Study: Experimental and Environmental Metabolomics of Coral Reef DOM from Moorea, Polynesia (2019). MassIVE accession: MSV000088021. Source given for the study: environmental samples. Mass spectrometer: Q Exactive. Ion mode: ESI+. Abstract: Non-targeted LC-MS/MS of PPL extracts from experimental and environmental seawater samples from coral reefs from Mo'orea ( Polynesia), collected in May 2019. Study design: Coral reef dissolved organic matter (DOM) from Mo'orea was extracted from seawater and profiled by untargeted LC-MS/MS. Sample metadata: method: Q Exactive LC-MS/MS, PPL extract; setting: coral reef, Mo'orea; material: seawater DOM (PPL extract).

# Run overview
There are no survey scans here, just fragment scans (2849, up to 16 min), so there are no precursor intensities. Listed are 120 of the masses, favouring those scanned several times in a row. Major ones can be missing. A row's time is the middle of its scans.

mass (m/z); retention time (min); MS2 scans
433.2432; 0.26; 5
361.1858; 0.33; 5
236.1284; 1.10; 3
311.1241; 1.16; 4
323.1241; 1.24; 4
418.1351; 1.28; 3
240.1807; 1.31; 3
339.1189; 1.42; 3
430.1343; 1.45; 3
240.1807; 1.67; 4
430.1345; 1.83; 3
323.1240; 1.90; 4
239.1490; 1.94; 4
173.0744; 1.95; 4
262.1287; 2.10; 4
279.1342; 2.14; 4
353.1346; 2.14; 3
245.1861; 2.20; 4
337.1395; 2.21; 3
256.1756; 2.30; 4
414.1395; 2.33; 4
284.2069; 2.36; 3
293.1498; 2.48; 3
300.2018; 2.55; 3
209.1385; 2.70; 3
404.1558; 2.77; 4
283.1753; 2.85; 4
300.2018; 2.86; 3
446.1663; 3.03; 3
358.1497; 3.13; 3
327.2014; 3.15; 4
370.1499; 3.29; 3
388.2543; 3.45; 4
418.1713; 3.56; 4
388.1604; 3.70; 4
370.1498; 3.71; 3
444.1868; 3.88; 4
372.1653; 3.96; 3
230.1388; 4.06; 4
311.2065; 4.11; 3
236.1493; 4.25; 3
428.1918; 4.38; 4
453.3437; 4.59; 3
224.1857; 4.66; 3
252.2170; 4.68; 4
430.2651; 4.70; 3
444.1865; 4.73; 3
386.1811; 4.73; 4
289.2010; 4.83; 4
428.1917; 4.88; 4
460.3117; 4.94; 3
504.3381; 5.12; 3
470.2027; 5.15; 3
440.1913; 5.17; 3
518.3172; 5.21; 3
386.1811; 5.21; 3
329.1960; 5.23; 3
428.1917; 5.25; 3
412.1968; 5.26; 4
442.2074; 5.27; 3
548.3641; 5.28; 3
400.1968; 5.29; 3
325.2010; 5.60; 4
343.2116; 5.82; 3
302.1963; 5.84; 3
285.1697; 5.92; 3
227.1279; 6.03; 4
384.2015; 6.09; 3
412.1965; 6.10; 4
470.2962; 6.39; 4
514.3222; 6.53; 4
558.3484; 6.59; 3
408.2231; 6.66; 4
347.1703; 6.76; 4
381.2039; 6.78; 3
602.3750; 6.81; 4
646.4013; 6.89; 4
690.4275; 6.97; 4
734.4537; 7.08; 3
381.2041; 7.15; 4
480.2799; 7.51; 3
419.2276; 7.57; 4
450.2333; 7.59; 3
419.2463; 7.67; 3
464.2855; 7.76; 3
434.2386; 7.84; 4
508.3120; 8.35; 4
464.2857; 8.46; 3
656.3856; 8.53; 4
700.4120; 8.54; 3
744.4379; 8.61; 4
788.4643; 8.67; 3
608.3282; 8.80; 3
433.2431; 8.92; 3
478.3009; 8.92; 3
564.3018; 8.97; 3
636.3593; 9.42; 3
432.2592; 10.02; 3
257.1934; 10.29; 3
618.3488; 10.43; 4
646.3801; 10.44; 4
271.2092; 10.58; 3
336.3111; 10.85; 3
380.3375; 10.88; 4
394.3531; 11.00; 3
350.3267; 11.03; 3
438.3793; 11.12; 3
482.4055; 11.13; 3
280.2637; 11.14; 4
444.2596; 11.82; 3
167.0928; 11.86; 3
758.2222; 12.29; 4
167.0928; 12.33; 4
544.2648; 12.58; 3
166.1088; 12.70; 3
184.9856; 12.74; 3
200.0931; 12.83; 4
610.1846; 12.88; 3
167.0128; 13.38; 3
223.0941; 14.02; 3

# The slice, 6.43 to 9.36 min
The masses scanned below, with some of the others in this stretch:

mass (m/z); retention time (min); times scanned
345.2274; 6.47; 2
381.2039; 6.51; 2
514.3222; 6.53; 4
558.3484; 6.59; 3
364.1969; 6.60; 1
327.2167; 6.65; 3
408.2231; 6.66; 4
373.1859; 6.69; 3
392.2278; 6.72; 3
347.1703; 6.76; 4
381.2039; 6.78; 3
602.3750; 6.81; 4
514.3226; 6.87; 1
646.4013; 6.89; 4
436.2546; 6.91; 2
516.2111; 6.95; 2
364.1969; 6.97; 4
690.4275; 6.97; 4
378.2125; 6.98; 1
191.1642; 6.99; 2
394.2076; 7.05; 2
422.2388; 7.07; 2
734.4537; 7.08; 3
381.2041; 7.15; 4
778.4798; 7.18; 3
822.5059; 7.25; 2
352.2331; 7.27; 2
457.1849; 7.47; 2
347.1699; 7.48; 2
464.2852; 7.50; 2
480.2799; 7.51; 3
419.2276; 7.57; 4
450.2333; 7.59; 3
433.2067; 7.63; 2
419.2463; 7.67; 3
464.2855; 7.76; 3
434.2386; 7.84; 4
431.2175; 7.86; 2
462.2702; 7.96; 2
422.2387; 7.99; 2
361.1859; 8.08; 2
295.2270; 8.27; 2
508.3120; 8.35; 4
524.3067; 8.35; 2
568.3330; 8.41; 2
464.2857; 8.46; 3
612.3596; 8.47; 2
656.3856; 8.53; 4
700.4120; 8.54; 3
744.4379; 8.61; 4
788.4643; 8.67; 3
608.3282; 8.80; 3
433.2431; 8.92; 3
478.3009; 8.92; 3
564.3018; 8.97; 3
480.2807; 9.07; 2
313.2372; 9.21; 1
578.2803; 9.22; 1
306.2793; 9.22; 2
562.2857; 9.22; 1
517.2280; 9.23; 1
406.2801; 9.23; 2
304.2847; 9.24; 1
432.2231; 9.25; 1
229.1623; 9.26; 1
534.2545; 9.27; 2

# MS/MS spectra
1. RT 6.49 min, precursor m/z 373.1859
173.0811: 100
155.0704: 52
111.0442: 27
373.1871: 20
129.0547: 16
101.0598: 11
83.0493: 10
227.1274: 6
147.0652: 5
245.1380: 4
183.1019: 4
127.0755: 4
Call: Ion C18H29O8+, likely [M+H]+ of C18H28O8; structure open.
Structure candidates for C18H28O8 [M+H]+, most likely first:
  O=C1CCCCC(=O)OCCOC(=O)CCCCC(=O)OCCCCO1 (in silico) 0.12
  O=C1CCCCC(=O)OCCCCOC(=O)CCC(=O)OCCCCO1 (in silico) 0.03
  not listed 0.85
Assigned peaks:
  83.0493 C5H7O+
  101.0598 C5H9O2+
  111.0442 C6H7O2+
  129.0547 C6H9O3+
  147.0652 C6H11O4+
  155.0704 C8H11O3+
  173.0811 C8H13O4+
  227.1274 C12H19O4+
  245.1380 C12H21O5+
  373.1871 precursor

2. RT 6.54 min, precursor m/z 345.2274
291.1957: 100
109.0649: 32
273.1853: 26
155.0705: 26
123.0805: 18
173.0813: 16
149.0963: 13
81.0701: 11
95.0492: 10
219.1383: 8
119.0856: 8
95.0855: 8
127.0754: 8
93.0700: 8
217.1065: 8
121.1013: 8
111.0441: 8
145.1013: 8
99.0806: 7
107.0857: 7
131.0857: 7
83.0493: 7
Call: Tentatively delta14-9-PhytoF, CCC(O)C=CC(O)C1CC(O)C(CCCCCCCC(=O)O)O1 or a related isomer (C18H32O6, [M+H]+).
Structure candidates for C18H32O6 [M+H]+, most likely first:
  delta14-9-PhytoF, CCC(O)C=CC(O)C1CC(O)C(CCCCCCCC(=O)O)O1 0.08
  FA 18:2+4O, CCC(O)C1CC(O)C(C=CC(O)CCCCCCCC(=O)O)O1 0.05
  delta14-10-PhytoF, CCC(O)C=CC1OC(C(O)CCCCCCCC(=O)O)CC1O 0.04
  not listed 0.83
Assigned peaks:
  81.0701 C6H9+
  83.0493 C5H7O+
  93.0700 C7H9+
  95.0492 C6H7O+
  95.0855 C7H11+
  99.0806 C6H11O+
  107.0857 C8H11+
  109.0649 C7H9O+
  111.0441 C6H7O2+
  119.0856 C9H11+
  121.1013 C9H13+
  123.0805 C8H11O+
  127.0754 C7H11O2+
  131.0857 C10H11+
  145.1013 C11H13+
  149.0963 C10H13O+
  155.0705 C8H11O3+
  173.0813 C8H13O4+
  217.1065 C10H17O5+
  273.1853 C18H25O2+
  291.1957 C18H27O3+

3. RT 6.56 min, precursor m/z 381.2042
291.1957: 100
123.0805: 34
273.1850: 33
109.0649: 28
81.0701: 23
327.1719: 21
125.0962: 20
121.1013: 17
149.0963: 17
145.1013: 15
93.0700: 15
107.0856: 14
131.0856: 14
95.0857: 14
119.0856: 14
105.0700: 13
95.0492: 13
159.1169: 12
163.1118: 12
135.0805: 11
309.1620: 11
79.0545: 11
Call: Neutral losses: 3 H2O to 327.1719. Low-mass fragments fit 163.1118 C11H15O+, 159.1169 C12H15+, 149.0963 C10H13O+, 145.1013 C11H13+, 135.0805 C9H11O+, 131.0856 C10H11+, 125.0962 C8H13O+, 123.0805 C8H11O+, 121.1013 C9H13+, 119.0856 C9H11+, 109.0649 C7H9O+, 107.0856 C8H11+, 105.0700 C8H9+, 95.0857 C7H11+, 95.0492 C6H7O+, 93.0700 C7H9+, 81.0701 C6H9+, 79.0545 C6H7+.

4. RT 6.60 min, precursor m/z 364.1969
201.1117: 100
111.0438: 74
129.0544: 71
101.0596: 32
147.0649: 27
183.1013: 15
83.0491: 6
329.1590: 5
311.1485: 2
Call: Tentatively 6-[4-(5-carboxypentanoyloxy)butoxy]-6-oxohexanoic acid, O=C(O)CCCCC(=O)OCCCCOC(=O)CCCCC(=O)O or a related isomer (C16H26O8, [M+NH4]+).
Structure candidates for C16H26O8 [M+NH4]+, most likely first:
  6-[4-(5-carboxypentanoyloxy)butoxy]-6-oxohexanoic acid, O=C(O)CCCCC(=O)OCCCCOC(=O)CCCCC(=O)O 0.41
  6-[3-(5-carboxypentanoyloxy)butoxy]-6-oxohexanoic acid, CC(CCOC(=O)CCCCC(=O)O)OC(=O)CCCCC(=O)O 0.15
  not listed 0.44
Assigned peaks:
  83.0491 C5H7O+
  101.0596 C5H9O2+
  111.0438 C6H7O2+
  129.0544 C6H9O3+
  147.0649 C6H11O4+
  183.1013 C10H15O3+
  201.1117 C10H17O4+
  329.1590 C16H25O7+

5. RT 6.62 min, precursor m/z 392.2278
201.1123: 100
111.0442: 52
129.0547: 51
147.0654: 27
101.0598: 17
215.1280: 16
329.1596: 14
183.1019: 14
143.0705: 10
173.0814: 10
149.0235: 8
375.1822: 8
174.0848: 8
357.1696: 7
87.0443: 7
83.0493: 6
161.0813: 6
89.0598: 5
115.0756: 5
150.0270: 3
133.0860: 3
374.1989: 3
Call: Tentatively 6-[6-(5-carboxypentanoyloxy)hexoxy]-6-oxohexanoic acid, O=C(O)CCCCC(=O)OCCCCCCOC(=O)CCCCC(=O)O or a related isomer (C18H30O8, [M+NH4]+).
Structure candidates for C18H30O8 [M+NH4]+, most likely first:
  6-[6-(5-carboxypentanoyloxy)hexoxy]-6-oxohexanoic acid, O=C(O)CCCCC(=O)OCCCCCCOC(=O)CCCCC(=O)O 0.11
  CCOC(=O)CCCCC(=O)OCCCCOC(=O)CCCCC(=O)O (in silico) 0.05
  not listed 0.84
Assigned peaks:
  83.0493 C5H7O+
  87.0443 C4H7O2+
  89.0598 C4H9O2+
  101.0598 C5H9O2+
  111.0442 C6H7O2+
  115.0756 C6H11O2+
  129.0547 C6H9O3+
  143.0705 C7H11O3+
  147.0654 C6H11O4+
  149.0235 C8H5O3+
  161.0813 C7H13O4+
  173.0814 C8H13O4+
  183.1019 C10H15O3+
  201.1123 C10H17O4+
  215.1280 C11H19O4+
  329.1596 C16H25O7+

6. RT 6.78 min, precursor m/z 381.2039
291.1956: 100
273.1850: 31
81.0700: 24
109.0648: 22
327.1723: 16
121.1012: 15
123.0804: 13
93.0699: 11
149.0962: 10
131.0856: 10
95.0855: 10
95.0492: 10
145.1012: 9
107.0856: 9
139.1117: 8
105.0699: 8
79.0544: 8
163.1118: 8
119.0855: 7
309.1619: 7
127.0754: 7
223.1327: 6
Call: Tentative composition C22H30NaO4+. This ion alone may not settle the call.
Assigned peaks:
  79.0544 C6H7+
  81.0700 C6H9+
  93.0699 C7H9+
  95.0492 C6H7O+
  95.0855 C7H11+
  105.0699 C8H9+
  107.0856 C8H11+
  109.0648 C7H9O+
  119.0855 C9H11+
  121.1012 C9H13+
  123.0804 C8H11O+
  127.0754 C7H11O2+
  131.0856 C10H11+
  139.1117 C9H15O+
  145.1012 C11H13+
  149.0962 C10H13O+
  163.1118 C11H15O+
  223.1327 C13H19O3+
  273.1850 C18H25O2+
  291.1956 C18H27O3+

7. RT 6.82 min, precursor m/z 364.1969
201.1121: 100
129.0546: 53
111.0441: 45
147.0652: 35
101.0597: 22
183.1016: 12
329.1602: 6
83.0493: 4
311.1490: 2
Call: Tentatively 6-[4-(5-carboxypentanoyloxy)butoxy]-6-oxohexanoic acid, O=C(O)CCCCC(=O)OCCCCOC(=O)CCCCC(=O)O or a related isomer (C16H26O8, [M+NH4]+).
Structure candidates for C16H26O8 [M+NH4]+, most likely first:
  6-[4-(5-carboxypentanoyloxy)butoxy]-6-oxohexanoic acid, O=C(O)CCCCC(=O)OCCCCOC(=O)CCCCC(=O)O 0.41
  6-[3-(5-carboxypentanoyloxy)butoxy]-6-oxohexanoic acid, CC(CCOC(=O)CCCCC(=O)O)OC(=O)CCCCC(=O)O 0.15
  not listed 0.44
Assigned peaks:
  83.0493 C5H7O+
  101.0597 C5H9O2+
  111.0441 C6H7O2+
  129.0546 C6H9O3+
  147.0652 C6H11O4+
  183.1016 C10H15O3+
  201.1121 C10H17O4+
  329.1602 C16H25O7+

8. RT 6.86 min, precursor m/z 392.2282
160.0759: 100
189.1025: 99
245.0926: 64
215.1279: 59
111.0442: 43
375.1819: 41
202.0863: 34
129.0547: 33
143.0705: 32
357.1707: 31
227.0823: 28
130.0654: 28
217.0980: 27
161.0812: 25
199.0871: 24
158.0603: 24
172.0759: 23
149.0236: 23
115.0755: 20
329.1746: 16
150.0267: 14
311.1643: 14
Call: Tentative composition C18H34NO8+.
Assigned peaks:
  111.0442 C6H7O2+
  115.0755 C6H11O2+
  129.0547 C6H9O3+
  143.0705 C7H11O3+
  149.0236 C8H5O3+
  158.0603 C10H8NO+
  160.0759 C10H10NO+
  172.0759 C11H10NO+
  202.0863 C12H12NO2+
  215.1279 C11H19O4+

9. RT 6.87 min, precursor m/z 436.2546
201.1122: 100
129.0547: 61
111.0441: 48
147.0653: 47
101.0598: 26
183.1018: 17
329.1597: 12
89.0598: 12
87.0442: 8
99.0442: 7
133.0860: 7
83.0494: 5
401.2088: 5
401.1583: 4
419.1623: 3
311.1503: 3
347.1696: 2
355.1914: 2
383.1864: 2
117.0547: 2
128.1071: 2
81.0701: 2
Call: Tentatively (AA-BD)2 linear, O=C(O)CCCCC(=O)OCCCCOC(=O)CCCCC(=O)OCCCCO (C20H34O9, [M+NH4]+).
Structure candidates for C20H34O9 [M+NH4]+, most likely first:
  (AA-BD)2 linear, O=C(O)CCCCC(=O)OCCCCOC(=O)CCCCC(=O)OCCCCO 0.61
  not listed 0.39
Assigned peaks:
  83.0494 C5H7O+
  87.0442 C4H7O2+
  89.0598 C4H9O2+
  99.0442 C5H7O2+
  101.0598 C5H9O2+
  111.0441 C6H7O2+
  129.0547 C6H9O3+
  133.0860 C6H13O3+
  147.0653 C6H11O4+
  183.1018 C10H15O3+
  201.1122 C10H17O4+

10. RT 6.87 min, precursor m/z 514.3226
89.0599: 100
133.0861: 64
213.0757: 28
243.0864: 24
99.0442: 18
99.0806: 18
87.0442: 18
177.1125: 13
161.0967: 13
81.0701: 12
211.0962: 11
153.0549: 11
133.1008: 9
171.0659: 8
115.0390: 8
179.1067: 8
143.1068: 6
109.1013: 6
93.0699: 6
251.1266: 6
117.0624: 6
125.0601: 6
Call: Tentative composition C23H48NO11+.
Structure candidates for C23H44O11 [M+NH4]+, most likely first:
  C#CCOCCOCCOCCOCCOCCOCCOCCOCCOCCOCCO 0.20
  not listed 0.80
Assigned peaks:
  81.0701 C6H9+
  87.0442 C4H7O2+
  89.0599 C4H9O2+
  93.0699 C7H9+
  99.0442 C5H7O2+
  99.0806 C6H11O+
  109.1013 C8H13+
  115.0390 C5H7O3+
  125.0601 C7H9O2+
  133.0861 C6H13O3+
  133.1008 C10H13+
  143.1068 C8H15O2+
  153.0549 C8H9O3+
  161.0967 C11H13O+
  171.0659 C8H11O4+
  177.1125 C8H17O4+
  179.1067 C11H15O2+
  211.0962 C11H15O4+
  213.0757 C10H13O5+
  243.0864 C11H15O6+

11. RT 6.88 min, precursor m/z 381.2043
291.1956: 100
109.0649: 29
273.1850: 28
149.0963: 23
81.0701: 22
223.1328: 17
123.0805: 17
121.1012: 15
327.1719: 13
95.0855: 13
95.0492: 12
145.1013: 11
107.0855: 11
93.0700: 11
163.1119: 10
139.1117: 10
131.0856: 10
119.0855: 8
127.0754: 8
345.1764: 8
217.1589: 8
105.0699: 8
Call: Neutral losses: 3 H2O to 327.1719. Low-mass fragments fit 163.1119 C11H15O+, 149.0963 C10H13O+, 145.1013 C11H13+, 139.1117 C9H15O+, 131.0856 C10H11+, 127.0754 C7H11O2+, 123.0805 C8H11O+, 121.1012 C9H13+, 119.0855 C9H11+, 109.0649 C7H9O+, 107.0855 C8H11+, 105.0699 C8H9+, 95.0855 C7H11+, 95.0492 C6H7O+, 93.0700 C7H9+, 81.0701 C6H9+.

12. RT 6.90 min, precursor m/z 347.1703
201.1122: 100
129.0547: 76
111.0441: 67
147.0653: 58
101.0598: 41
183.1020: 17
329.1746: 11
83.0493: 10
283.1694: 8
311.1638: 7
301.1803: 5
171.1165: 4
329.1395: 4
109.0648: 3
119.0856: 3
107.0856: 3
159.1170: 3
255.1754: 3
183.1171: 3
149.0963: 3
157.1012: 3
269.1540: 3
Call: Ion C16H27O8+, likely [M+H]+ of C16H26O8; structure open.
Structure candidates for C16H26O8 [M+H]+, most likely first:
  6-[4-(5-carboxypentanoyloxy)butoxy]-6-oxohexanoic acid, O=C(O)CCCCC(=O)OCCCCOC(=O)CCCCC(=O)O 0.41
  6-[3-(5-carboxypentanoyloxy)butoxy]-6-oxohexanoic acid, CC(CCOC(=O)CCCCC(=O)O)OC(=O)CCCCC(=O)O 0.15
  CC(COC(=O)CCCCC(=O)O)COC(=O)CCCCC(=O)O 0.05
  not listed 0.39
Assigned peaks:
  83.0493 C5H7O+
  101.0598 C5H9O2+
  111.0441 C6H7O2+
  129.0547 C6H9O3+
  147.0653 C6H11O4+
  183.1020 C10H15O3+
  201.1122 C10H17O4+

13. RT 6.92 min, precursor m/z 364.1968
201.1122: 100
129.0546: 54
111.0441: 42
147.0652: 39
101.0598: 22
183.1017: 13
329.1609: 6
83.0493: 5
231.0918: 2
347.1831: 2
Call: Tentatively 6-[4-(5-carboxypentanoyloxy)butoxy]-6-oxohexanoic acid, O=C(O)CCCCC(=O)OCCCCOC(=O)CCCCC(=O)O or a related isomer (C16H26O8, [M+NH4]+). Likely class: Carboxylic acids and derivatives.
Structure candidates for C16H26O8 [M+NH4]+, most likely first:
  6-[4-(5-carboxypentanoyloxy)butoxy]-6-oxohexanoic acid, O=C(O)CCCCC(=O)OCCCCOC(=O)CCCCC(=O)O 0.41
  6-[3-(5-carboxypentanoyloxy)butoxy]-6-oxohexanoic acid, CC(CCOC(=O)CCCCC(=O)O)OC(=O)CCCCC(=O)O 0.15
  not listed 0.44
Assigned peaks:
  83.0493 C5H7O+
  101.0598 C5H9O2+
  111.0441 C6H7O2+
  129.0546 C6H9O3+
  147.0652 C6H11O4+
  183.1017 C10H15O3+
  201.1122 C10H17O4+

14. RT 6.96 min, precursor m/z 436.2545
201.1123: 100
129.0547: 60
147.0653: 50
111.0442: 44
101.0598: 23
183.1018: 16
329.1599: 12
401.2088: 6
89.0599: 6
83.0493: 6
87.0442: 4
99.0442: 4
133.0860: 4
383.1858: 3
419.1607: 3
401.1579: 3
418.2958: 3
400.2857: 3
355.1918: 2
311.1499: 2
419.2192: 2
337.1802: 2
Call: Tentatively (AA-BD)2 linear, O=C(O)CCCCC(=O)OCCCCOC(=O)CCCCC(=O)OCCCCO (C20H34O9, [M+NH4]+). Likely class: Hydroxy acids and derivatives.
Structure candidates for C20H34O9 [M+NH4]+, most likely first:
  (AA-BD)2 linear, O=C(O)CCCCC(=O)OCCCCOC(=O)CCCCC(=O)OCCCCO 0.61
  not listed 0.39
Assigned peaks:
  83.0493 C5H7O+
  87.0442 C4H7O2+
  89.0599 C4H9O2+
  101.0598 C5H9O2+
  111.0442 C6H7O2+
  129.0547 C6H9O3+
  147.0653 C6H11O4+
  183.1018 C10H15O3+
  201.1123 C10H17O4+

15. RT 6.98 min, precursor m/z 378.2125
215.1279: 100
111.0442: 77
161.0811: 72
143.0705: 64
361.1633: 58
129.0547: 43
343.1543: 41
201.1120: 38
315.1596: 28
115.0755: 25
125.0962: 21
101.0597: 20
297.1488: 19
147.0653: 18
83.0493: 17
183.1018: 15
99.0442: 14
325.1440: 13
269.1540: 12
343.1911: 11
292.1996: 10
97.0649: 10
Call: Tentatively 9-[2-(5-carboxypentanoyloxy)ethoxy]-9-oxononanoic acid, O=C(O)CCCCCCCC(=O)OCCOC(=O)CCCCC(=O)O or a related isomer (C17H28O8, [M+NH4]+).
Assigned peaks:
  83.0493 C5H7O+
  97.0649 C6H9O+
  99.0442 C5H7O2+
  101.0597 C5H9O2+
  111.0442 C6H7O2+
  115.0755 C6H11O2+
  125.0962 C8H13O+
  129.0547 C6H9O3+
  143.0705 C7H11O3+
  147.0653 C6H11O4+
  161.0811 C7H13O4+
  183.1018 C10H15O3+
  201.1120 C10H17O4+
  215.1279 C11H19O4+

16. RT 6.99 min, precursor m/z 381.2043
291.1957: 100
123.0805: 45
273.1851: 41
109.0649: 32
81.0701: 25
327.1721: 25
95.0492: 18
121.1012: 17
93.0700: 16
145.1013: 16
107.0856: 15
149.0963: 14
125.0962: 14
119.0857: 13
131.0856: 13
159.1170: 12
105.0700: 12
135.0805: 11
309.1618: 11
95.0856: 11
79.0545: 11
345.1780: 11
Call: Tentative composition C22H30NaO4+. This ion alone may not settle the call.
Assigned peaks:
  79.0545 C6H7+
  81.0701 C6H9+
  93.0700 C7H9+
  95.0492 C6H7O+
  95.0856 C7H11+
  105.0700 C8H9+
  107.0856 C8H11+
  109.0649 C7H9O+
  119.0857 C9H11+
  121.1012 C9H13+
  123.0805 C8H11O+
  125.0962 C8H13O+
  131.0856 C10H11+
  135.0805 C9H11O+
  145.1013 C11H13+
  149.0963 C10H13O+
  159.1170 C12H15+
  273.1851 C18H25O2+
  291.1957 C18H27O3+

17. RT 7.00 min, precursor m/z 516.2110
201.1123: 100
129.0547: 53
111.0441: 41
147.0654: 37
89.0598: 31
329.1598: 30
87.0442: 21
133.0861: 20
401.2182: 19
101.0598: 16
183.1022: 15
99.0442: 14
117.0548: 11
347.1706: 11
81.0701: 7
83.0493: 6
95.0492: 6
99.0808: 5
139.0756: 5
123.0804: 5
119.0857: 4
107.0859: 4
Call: Ion C20H38NO12S+, likely [M+NH4]+ of C20H34O12S; structure open.
Assigned peaks:
  81.0701 C6H9+
  83.0493 C5H7O+
  87.0442 C4H7O2+
  89.0598 C4H9O2+
  95.0492 C6H7O+
  99.0442 C5H7O2+
  99.0808 C6H11O+
  101.0598 C5H9O2+
  107.0859 C8H11+
  111.0441 C6H7O2+
  117.0548 C5H9O3+
  119.0857 C9H11+
  123.0804 C8H11O+
  129.0547 C6H9O3+
  133.0861 C6H13O3+
  139.0756 C8H11O2+
  147.0654 C6H11O4+
  183.1022 C10H15O3+
  201.1123 C10H17O4+
  329.1598 C16H25O7+
  347.1706 C16H27O8+

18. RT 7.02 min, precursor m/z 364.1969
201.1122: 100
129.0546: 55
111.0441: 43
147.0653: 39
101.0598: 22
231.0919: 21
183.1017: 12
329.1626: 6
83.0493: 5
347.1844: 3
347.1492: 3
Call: Tentatively 6-[4-(5-carboxypentanoyloxy)butoxy]-6-oxohexanoic acid, O=C(O)CCCCC(=O)OCCCCOC(=O)CCCCC(=O)O or a related isomer (C16H26O8, [M+NH4]+).
Structure candidates for C16H26O8 [M+NH4]+, most likely first:
  6-[4-(5-carboxypentanoyloxy)butoxy]-6-oxohexanoic acid, O=C(O)CCCCC(=O)OCCCCOC(=O)CCCCC(=O)O 0.41
  6-[3-(5-carboxypentanoyloxy)butoxy]-6-oxohexanoic acid, CC(CCOC(=O)CCCCC(=O)O)OC(=O)CCCCC(=O)O 0.15
  not listed 0.44
Assigned peaks:
  83.0493 C5H7O+
  101.0598 C5H9O2+
  111.0441 C6H7O2+
  129.0546 C6H9O3+
  147.0653 C6H11O4+
  183.1017 C10H15O3+
  201.1122 C10H17O4+

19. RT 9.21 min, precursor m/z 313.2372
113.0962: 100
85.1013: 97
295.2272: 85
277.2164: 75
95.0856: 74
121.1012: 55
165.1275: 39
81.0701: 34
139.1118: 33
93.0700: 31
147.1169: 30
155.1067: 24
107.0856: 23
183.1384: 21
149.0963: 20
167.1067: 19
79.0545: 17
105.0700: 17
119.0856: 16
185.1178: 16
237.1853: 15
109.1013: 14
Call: Ion formula C18H33O4+; adduct and structure open.
Assigned peaks:
  79.0545 C6H7+
  81.0701 C6H9+
  85.1013 C6H13+
  93.0700 C7H9+
  95.0856 C7H11+
  105.0700 C8H9+
  107.0856 C8H11+
  109.1013 C8H13+
  113.0962 C7H13O+
  119.0856 C9H11+
  121.1012 C9H13+
  139.1118 C9H15O+
  147.1169 C11H15+
  149.0963 C10H13O+
  155.1067 C9H15O2+
  165.1275 C11H17O+
  167.1067 C10H15O2+
  183.1384 C11H19O2+
  185.1178 C10H17O3+
  237.1853 C15H25O2+
  277.2164 C18H29O2+
  295.2272 C18H31O3+

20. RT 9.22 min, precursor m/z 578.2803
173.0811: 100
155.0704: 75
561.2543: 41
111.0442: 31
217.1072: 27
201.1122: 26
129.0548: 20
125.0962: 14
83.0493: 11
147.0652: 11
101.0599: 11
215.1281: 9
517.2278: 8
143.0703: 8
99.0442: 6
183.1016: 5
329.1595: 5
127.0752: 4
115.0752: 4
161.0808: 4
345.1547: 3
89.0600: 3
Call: Ion C26H44NO13+, likely [M+NH4]+ of C26H40O13; structure open.
Assigned peaks:
  83.0493 C5H7O+
  99.0442 C5H7O2+
  101.0599 C5H9O2+
  111.0442 C6H7O2+
  125.0962 C8H13O+
  127.0752 C7H11O2+
  129.0548 C6H9O3+
  143.0703 C7H11O3+
  147.0652 C6H11O4+
  155.0704 C8H11O3+
  173.0811 C8H13O4+
  183.1016 C10H15O3+
  201.1122 C10H17O4+
  215.1281 C11H19O4+
  217.1072 C10H17O5+
  329.1595 C16H25O7+
  517.2278 C24H37O12+
  561.2543 C26H41O13+

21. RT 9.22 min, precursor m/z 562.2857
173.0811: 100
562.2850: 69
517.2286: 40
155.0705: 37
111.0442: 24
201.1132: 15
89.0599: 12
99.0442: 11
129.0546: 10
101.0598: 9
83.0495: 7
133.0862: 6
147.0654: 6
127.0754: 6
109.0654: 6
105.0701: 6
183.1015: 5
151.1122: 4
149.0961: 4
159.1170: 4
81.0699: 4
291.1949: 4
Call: Tentative composition C26H44NO12+.
Assigned peaks:
  83.0495 C5H7O+
  89.0599 C4H9O2+
  99.0442 C5H7O2+
  101.0598 C5H9O2+
  105.0701 C8H9+
  109.0654 C7H9O+
  111.0442 C6H7O2+
  127.0754 C7H11O2+
  129.0546 C6H9O3+
  133.0862 C6H13O3+
  147.0654 C6H11O4+
  149.0961 C10H13O+
  151.1122 C10H15O+
  155.0705 C8H11O3+
  173.0811 C8H13O4+
  183.1015 C10H15O3+
  201.1132 C10H17O4+
  517.2286 C24H37O12+
  562.2850 precursor

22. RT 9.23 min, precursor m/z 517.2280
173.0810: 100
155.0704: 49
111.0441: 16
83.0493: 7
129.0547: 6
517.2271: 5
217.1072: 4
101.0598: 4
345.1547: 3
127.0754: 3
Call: Tentative composition C24H37O12+.
Assigned peaks:
  83.0493 C5H7O+
  101.0598 C5H9O2+
  111.0441 C6H7O2+
  129.0547 C6H9O3+
  155.0704 C8H11O3+
  173.0810 C8H13O4+
  217.1072 C10H17O5+
  517.2271 precursor

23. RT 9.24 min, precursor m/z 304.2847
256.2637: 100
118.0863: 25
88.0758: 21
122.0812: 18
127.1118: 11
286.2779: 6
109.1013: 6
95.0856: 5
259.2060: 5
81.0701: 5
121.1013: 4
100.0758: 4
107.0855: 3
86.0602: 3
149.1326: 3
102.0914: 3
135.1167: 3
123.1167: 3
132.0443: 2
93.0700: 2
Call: Ion formula C17H38NO3+; adduct and structure open.
Assigned peaks:
  81.0701 C6H9+
  88.0758 C4H10NO+
  95.0856 C7H11+
  109.1013 C8H13+
  118.0863 C5H12NO2+
  121.1013 C9H13+
  122.0812 C4H12NO3+
  127.1118 C8H15O+
  256.2637 C16H34NO+

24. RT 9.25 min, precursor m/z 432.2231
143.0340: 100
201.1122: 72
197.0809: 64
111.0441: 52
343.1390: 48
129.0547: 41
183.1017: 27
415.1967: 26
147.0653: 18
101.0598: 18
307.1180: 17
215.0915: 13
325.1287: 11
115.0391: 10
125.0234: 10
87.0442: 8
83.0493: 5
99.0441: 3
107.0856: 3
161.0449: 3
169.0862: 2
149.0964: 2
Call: Ion C20H34NO9+, likely [M+NH4]+ of C20H30O9; structure open.
Assigned peaks:
  83.0493 C5H7O+
  87.0442 C4H7O2+
  101.0598 C5H9O2+
  111.0441 C6H7O2+
  115.0391 C5H7O3+
  125.0234 C6H5O3+
  129.0547 C6H9O3+
  143.0340 C6H7O4+
  147.0653 C6H11O4+
  183.1017 C10H15O3+
  197.0809 C10H13O4+
  201.1122 C10H17O4+
  215.0915 C10H15O5+
  343.1390 C16H23O8+
  415.1967 C20H31O9+

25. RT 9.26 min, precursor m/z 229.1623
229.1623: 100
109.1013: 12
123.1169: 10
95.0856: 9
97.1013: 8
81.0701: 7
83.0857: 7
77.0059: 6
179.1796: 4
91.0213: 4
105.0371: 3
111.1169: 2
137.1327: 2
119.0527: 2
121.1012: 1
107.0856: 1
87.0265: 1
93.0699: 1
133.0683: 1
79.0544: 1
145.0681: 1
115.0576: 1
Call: Ion C13H25OS+, likely [M+H]+ of C13H24OS; structure open.
Assigned peaks:
  77.0059 C2H5OS+
  79.0544 C6H7+
  81.0701 C6H9+
  83.0857 C6H11+
  87.0265 C4H7S+
  91.0213 C3H7OS+
  93.0699 C7H9+
  95.0856 C7H11+
  97.1013 C7H13+
  105.0371 C4H9OS+
  107.0856 C8H11+
  109.1013 C8H13+
  111.1169 C8H15+
  115.0576 C6H11S+
  119.0527 C5H11OS+
  121.1012 C9H13+
  123.1169 C9H15+
  133.0683 C6H13OS+
  137.1327 C10H17+
  145.0681 C7H13OS+
  179.1796 C13H23+
  229.1623 precursor

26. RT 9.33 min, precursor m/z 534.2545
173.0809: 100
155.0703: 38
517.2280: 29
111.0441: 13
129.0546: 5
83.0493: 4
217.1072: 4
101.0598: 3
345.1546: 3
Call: Ion C24H40NO12+, likely [M+NH4]+ of C24H36O12; structure open.
Structure candidates for C24H36O12 [M+NH4]+, most likely first:
  O=C1CCCCC(=O)OCCOC(=O)CCCCC(=O)OCCOC(=O)CCCCC(=O)OCCO1 (in silico) 0.22
  not listed 0.78
Assigned peaks:
  83.0493 C5H7O+
  111.0441 C6H7O2+
  129.0546 C6H9O3+
  155.0703 C8H11O3+
  173.0809 C8H13O4+
  517.2280 C24H37O12+

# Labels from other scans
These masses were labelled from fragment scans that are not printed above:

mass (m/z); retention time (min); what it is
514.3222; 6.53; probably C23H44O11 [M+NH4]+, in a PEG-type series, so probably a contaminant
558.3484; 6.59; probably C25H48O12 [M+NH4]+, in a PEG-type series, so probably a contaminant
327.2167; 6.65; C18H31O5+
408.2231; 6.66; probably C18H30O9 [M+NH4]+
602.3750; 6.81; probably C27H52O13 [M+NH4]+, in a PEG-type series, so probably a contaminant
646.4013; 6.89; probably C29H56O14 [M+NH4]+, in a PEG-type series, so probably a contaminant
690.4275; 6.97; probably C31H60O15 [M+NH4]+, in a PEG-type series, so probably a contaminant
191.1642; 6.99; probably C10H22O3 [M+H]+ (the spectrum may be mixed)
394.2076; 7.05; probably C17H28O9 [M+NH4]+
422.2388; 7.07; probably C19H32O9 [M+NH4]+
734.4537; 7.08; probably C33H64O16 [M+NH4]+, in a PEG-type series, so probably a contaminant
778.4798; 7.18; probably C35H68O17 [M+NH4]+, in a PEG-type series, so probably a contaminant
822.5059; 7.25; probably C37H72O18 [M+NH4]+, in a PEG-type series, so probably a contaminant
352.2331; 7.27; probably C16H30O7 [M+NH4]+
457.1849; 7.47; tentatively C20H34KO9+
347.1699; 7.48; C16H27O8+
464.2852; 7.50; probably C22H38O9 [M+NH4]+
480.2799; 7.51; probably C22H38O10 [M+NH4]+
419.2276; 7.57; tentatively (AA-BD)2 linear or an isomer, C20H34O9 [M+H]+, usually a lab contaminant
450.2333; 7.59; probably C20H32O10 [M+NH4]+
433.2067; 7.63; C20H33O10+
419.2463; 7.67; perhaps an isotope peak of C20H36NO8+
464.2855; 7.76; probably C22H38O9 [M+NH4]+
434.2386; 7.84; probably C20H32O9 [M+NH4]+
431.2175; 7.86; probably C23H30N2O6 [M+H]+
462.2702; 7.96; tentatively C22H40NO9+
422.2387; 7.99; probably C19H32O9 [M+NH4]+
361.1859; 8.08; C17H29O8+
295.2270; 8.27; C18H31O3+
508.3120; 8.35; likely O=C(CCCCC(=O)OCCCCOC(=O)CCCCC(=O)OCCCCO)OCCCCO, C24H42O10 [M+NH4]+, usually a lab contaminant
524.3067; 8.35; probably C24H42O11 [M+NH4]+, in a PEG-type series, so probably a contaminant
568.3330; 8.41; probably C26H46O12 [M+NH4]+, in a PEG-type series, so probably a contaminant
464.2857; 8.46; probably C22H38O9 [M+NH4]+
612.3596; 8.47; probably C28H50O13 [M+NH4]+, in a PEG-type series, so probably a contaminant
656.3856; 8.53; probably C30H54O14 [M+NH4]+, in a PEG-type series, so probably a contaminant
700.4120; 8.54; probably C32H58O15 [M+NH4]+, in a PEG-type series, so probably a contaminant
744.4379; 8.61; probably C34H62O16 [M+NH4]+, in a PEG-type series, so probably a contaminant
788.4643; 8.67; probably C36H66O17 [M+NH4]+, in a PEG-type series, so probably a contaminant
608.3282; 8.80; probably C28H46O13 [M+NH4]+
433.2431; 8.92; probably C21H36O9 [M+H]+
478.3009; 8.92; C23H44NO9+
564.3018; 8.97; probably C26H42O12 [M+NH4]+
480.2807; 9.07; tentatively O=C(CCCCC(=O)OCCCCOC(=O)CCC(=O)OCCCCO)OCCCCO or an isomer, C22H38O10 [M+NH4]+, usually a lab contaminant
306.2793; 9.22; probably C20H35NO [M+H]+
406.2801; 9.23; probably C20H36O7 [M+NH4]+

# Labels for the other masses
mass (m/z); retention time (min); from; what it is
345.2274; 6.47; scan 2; tentatively delta14-9-PhytoF or an isomer, C18H32O6 [M+H]+
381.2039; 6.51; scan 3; unassigned
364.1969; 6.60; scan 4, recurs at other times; tentatively 6-[4-(5-carboxypentanoyloxy)butoxy]-6-oxohexanoic acid or an isomer, C16H26O8 [M+NH4]+, usually a lab contaminant (perhaps background, or a peak's tail)
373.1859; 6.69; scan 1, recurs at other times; probably C18H28O8 [M+H]+ (perhaps background, or a peak's tail)
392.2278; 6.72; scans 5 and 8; tentatively 6-[6-(5-carboxypentanoyloxy)hexoxy]-6-oxohexanoic acid or an isomer, C18H30O8 [M+NH4]+, usually a lab contaminant
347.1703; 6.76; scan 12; probably C16H26O8 [M+H]+
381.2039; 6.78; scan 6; tentatively C22H30NaO4+
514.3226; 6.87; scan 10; tentatively C23H48NO11+, in a PEG-type series, so probably a contaminant
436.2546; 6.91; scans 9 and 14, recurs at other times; tentatively (AA-BD)2 linear, C20H34O9 [M+NH4]+, usually a lab contaminant (perhaps background, or a peak's tail)
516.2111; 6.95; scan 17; probably C20H34O12S [M+NH4]+
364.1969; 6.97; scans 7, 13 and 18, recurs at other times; tentatively 6-[4-(5-carboxypentanoyloxy)butoxy]-6-oxohexanoic acid or an isomer, C16H26O8 [M+NH4]+, usually a lab contaminant (perhaps background, or a peak's tail)
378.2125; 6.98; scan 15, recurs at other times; tentatively 9-[2-(5-carboxypentanoyloxy)ethoxy]-9-oxononanoic acid or an isomer, C17H28O8 [M+NH4]+, usually a lab contaminant (perhaps background, or a peak's tail)
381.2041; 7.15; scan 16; tentatively C22H30NaO4+
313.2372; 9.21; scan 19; C18H33O4+
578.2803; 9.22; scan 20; probably C26H40O13 [M+NH4]+
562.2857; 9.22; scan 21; tentatively C26H44NO12+
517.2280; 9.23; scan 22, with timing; probably [M+H]+ of the molecule that gives 534.2545 (C24H36O12)
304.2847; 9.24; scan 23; C17H38NO3+
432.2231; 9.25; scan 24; probably C20H30O9 [M+NH4]+
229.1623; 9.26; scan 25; probably C13H24OS [M+H]+
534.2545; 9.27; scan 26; probably C24H36O12 [M+NH4]+

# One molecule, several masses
- At 9.27 min, 2 masses probably come from one molecule, C24H36O12: 534.2545 [M+NH4]+ and 517.2280 [M+H]+.